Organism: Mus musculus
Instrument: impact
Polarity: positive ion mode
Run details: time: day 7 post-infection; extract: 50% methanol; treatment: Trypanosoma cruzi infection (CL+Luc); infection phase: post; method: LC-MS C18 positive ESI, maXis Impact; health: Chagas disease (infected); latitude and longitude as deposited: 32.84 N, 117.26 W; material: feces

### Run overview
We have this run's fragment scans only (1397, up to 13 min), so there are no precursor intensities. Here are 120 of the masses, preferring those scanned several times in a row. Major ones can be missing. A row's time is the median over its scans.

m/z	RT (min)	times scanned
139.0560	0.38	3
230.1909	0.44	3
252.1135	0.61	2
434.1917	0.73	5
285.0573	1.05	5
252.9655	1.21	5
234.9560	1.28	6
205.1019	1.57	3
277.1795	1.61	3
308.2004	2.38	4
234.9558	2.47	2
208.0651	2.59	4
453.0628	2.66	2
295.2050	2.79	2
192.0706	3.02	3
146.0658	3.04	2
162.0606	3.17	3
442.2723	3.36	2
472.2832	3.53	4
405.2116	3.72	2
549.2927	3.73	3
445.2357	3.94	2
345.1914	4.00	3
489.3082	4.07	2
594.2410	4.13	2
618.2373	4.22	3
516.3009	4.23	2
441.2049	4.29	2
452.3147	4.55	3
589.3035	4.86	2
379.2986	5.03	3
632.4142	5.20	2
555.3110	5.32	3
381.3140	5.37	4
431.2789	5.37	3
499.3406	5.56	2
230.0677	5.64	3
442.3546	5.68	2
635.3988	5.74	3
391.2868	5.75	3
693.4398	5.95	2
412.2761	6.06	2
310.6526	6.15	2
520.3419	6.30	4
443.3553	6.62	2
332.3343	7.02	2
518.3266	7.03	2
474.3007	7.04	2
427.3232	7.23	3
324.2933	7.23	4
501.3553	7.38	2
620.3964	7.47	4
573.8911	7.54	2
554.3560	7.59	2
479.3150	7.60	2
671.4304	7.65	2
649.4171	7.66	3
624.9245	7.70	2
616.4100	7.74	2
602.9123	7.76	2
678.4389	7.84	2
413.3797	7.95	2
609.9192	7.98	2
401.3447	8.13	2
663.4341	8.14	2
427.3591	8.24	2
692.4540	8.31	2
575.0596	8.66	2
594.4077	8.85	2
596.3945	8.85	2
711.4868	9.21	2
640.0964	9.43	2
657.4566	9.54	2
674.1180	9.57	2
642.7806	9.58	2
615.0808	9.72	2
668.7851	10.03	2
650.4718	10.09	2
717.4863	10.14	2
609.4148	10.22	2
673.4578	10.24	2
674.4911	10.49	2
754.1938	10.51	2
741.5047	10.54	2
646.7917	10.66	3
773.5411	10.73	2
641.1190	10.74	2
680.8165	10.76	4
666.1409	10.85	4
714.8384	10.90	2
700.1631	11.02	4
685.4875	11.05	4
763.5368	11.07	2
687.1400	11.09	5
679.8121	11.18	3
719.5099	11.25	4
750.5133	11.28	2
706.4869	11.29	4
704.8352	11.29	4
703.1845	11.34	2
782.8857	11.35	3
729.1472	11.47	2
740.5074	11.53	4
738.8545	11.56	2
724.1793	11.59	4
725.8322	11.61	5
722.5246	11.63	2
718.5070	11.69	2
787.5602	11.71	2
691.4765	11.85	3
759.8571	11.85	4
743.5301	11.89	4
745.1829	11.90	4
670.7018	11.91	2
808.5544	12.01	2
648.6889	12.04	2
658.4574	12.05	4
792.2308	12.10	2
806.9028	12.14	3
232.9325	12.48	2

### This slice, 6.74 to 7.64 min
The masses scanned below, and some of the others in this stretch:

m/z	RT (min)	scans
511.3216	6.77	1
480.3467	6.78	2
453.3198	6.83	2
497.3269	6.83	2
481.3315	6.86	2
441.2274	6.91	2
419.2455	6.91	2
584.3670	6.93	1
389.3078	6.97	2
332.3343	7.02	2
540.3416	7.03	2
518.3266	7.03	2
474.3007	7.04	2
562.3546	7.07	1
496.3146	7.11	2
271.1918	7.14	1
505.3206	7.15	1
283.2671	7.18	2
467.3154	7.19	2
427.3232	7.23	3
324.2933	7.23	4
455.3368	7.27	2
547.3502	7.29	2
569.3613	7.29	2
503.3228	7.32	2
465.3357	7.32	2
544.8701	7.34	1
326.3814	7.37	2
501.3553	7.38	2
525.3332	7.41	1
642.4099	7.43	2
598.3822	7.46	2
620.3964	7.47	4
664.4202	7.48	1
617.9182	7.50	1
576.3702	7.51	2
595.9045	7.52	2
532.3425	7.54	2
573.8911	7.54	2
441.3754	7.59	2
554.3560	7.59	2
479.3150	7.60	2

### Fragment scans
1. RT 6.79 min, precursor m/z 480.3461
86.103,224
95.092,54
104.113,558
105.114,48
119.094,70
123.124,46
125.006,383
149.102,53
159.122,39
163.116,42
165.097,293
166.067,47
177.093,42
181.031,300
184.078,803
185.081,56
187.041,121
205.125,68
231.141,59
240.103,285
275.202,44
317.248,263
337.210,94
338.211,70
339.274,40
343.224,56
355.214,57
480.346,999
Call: Composition C24H51NO6P+; not identified further. Much of the strong signal is not assigned to this ion.

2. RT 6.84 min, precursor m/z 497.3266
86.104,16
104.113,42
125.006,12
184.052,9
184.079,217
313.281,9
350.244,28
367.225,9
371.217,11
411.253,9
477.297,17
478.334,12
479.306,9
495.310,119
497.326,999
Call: Best ion formula, uncertain: C29H46NaO5+. A better scan would help confirm this.

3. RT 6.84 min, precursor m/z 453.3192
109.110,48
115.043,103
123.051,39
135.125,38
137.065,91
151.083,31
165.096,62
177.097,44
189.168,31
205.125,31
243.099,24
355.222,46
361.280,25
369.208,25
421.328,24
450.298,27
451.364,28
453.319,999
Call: Best ion formula, uncertain: C24H46NaO6+. A better scan would help confirm this.

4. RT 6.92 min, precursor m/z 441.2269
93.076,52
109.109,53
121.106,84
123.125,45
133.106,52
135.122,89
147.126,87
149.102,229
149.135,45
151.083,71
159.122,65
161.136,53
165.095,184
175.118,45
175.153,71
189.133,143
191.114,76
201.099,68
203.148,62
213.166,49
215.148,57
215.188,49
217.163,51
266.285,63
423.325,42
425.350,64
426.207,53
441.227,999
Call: Composition C24H34NaO6+; not identified further. A better scan would help confirm this.

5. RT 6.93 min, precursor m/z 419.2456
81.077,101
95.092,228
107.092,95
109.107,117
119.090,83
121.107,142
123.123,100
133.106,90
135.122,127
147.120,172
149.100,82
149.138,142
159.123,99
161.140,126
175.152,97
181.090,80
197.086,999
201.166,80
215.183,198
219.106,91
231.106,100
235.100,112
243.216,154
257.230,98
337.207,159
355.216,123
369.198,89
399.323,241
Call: Best ion formula, uncertain: C24H35O6+. A better scan would help confirm this. Much of the strong signal is not assigned to this ion.

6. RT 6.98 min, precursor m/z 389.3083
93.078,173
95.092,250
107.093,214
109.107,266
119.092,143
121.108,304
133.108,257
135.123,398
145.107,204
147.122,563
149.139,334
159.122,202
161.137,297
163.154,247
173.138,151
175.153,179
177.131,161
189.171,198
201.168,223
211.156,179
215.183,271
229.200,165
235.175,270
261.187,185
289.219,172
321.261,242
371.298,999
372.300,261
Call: Composition C25H41O3+; not identified further. A better scan would help confirm this. Much of the strong signal is not assigned to this ion.

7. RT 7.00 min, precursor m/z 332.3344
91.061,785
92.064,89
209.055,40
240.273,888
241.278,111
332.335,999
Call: Composition C23H42N+; not identified further. A better scan would help confirm this. Much of the strong signal is not assigned to this ion.

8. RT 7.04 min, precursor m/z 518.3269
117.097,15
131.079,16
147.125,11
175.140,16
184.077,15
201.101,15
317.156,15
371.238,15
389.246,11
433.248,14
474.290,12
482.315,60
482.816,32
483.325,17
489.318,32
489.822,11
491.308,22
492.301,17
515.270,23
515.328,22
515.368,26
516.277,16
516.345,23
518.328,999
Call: Best ion formula, uncertain: C26H49NO7P+. A better scan would help confirm this.

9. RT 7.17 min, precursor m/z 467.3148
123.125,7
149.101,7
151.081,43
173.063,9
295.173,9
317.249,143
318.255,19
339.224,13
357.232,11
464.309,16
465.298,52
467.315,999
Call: Best ion formula, uncertain: C28H44NaO4+. A better scan would help confirm this. Estimated probability 0.77.

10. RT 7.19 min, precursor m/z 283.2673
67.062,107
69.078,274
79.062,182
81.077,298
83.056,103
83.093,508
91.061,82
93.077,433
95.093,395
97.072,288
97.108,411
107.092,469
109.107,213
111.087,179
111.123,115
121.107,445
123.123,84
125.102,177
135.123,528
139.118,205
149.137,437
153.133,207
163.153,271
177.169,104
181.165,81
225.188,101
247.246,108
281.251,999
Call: Best ion formula, uncertain: C18H35O2+. Much of the strong signal is not assigned to this ion.

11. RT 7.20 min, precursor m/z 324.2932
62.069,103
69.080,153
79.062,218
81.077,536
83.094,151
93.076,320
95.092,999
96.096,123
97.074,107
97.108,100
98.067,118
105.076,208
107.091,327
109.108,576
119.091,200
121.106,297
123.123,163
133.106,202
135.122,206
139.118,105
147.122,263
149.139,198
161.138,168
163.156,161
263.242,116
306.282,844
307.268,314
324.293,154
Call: Best ion formula, uncertain: C20H38NO2+. A better scan would help confirm this. Much of the strong signal is not assigned to this ion.

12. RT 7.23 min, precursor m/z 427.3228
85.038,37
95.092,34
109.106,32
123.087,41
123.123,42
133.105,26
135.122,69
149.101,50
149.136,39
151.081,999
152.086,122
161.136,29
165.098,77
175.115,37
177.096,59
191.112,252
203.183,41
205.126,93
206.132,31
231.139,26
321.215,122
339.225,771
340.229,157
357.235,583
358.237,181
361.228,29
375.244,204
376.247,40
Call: C28H43O3+; most likely C28H42O3 as [M+H]+. No structure assigned. Much of the strong signal is not assigned to this ion.

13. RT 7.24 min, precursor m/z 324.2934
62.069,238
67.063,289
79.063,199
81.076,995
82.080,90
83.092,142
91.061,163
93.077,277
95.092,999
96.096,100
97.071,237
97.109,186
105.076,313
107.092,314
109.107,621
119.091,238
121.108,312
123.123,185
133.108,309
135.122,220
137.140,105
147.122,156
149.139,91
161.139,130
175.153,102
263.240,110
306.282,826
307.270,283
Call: Best ion formula, uncertain: C20H38NO2+. A better scan would help confirm this. Much of the strong signal is not assigned to this ion.

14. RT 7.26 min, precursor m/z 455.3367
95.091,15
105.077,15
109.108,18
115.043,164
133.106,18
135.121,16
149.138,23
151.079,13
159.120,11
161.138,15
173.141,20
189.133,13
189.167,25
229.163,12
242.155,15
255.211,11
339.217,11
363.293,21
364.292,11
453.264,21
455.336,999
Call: Best ion formula, uncertain: C24H48NaO6+. A better scan would help confirm this.

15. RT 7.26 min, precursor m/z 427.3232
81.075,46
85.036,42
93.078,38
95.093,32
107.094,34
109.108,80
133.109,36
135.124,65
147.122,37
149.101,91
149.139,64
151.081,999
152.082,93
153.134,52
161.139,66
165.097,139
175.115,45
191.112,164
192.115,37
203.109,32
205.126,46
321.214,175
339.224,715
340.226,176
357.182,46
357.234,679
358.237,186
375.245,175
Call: Best ion formula, uncertain: C28H43O3+. Much of the strong signal is not assigned to this ion.

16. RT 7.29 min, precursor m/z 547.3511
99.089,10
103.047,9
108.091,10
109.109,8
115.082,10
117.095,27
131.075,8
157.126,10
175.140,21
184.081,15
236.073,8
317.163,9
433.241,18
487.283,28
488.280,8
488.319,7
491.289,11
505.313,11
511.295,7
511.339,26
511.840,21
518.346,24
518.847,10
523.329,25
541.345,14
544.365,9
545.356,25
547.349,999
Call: Mass differences fit C4H8 to 491.289, C3H9N to 488.280.

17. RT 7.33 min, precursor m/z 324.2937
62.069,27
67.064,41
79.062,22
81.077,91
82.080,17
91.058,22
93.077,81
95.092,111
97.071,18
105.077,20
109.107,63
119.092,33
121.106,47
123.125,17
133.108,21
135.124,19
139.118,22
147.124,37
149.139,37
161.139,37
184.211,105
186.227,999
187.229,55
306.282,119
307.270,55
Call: Composition C20H38NO2+; not identified further. Much of the strong signal is not assigned to this ion.

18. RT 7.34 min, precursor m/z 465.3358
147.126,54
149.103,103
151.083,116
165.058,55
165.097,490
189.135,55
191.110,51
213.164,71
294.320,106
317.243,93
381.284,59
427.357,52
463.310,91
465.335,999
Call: Best ion formula, uncertain: C29H46NaO3+. Another ion of the same compound would help confirm this.

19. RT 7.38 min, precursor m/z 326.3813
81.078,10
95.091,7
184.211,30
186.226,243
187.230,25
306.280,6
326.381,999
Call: Best ion formula, uncertain: C22H48N+. A better scan would help confirm this.

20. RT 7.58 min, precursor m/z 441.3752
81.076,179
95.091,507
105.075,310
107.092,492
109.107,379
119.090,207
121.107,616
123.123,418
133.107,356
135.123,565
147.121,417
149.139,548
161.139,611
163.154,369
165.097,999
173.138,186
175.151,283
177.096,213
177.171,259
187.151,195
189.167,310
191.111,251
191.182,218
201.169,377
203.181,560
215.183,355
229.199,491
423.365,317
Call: Best ion formula, uncertain: C30H49O2+. Much of the strong signal is not assigned to this ion.

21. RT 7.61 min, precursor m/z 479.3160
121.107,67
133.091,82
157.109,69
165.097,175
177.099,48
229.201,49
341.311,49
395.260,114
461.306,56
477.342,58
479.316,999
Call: Best ion formula, uncertain: C29H44NaO4+. A better scan would help confirm this.

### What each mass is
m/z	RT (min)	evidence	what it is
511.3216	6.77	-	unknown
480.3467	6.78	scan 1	probably C24H51NO6P+ (the spectrum may be mixed)
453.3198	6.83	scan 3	tentatively C24H46NaO6+
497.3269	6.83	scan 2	tentatively C29H46NaO5+
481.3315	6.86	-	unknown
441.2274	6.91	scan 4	probably C24H34NaO6+
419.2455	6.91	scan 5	tentatively C24H35O6+ (the spectrum may be mixed)
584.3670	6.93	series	likely an ethoxylated polymer, one of a series with steps of C2H4O
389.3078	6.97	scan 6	probably C25H41O3+ (the spectrum may be mixed)
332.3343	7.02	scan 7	probably C23H42N+ (the spectrum may be mixed)
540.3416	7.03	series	likely an ethoxylated polymer, one of a series with steps of C2H4O
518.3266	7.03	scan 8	tentatively C26H49NO7P+, in a PEG-type series, so probably a contaminant
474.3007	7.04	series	likely an ethoxylated polymer, one of a series with steps of C2H4O
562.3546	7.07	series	likely an ethoxylated polymer, one of a series with steps of C2H4O
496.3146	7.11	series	likely an ethoxylated polymer, one of a series with steps of C2H4O
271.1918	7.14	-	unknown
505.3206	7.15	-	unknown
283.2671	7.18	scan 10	tentatively C18H35O2+ (the spectrum may be mixed)
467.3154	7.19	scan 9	tentatively C28H44NaO4+
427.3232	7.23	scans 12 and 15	probably C28H42O3 [M+H]+ (the spectrum may be mixed)
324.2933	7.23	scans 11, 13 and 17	tentatively C20H38NO2+ (the spectrum may be mixed)
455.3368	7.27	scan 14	tentatively C24H48NaO6+
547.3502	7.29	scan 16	unknown
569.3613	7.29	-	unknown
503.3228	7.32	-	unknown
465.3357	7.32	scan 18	tentatively C29H46NaO3+
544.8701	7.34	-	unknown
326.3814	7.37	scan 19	tentatively C22H48N+
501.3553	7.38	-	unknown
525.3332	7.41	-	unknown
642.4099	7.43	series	likely an ethoxylated polymer, one of a series with steps of C2H4O
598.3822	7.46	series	likely an ethoxylated polymer, one of a series with steps of C2H4O
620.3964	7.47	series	likely an ethoxylated polymer, one of a series with steps of C2H4O
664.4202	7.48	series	likely an ethoxylated polymer, one of a series with steps of C2H4O
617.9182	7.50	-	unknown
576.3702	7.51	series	likely an ethoxylated polymer, one of a series with steps of C2H4O
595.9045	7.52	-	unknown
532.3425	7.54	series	likely an ethoxylated polymer, one of a series with steps of C2H4O
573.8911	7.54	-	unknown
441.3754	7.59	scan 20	tentatively C30H49O2+ (the spectrum may be mixed)
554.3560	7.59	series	likely an ethoxylated polymer, one of a series with steps of C2H4O
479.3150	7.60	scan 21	tentatively C29H44NaO4+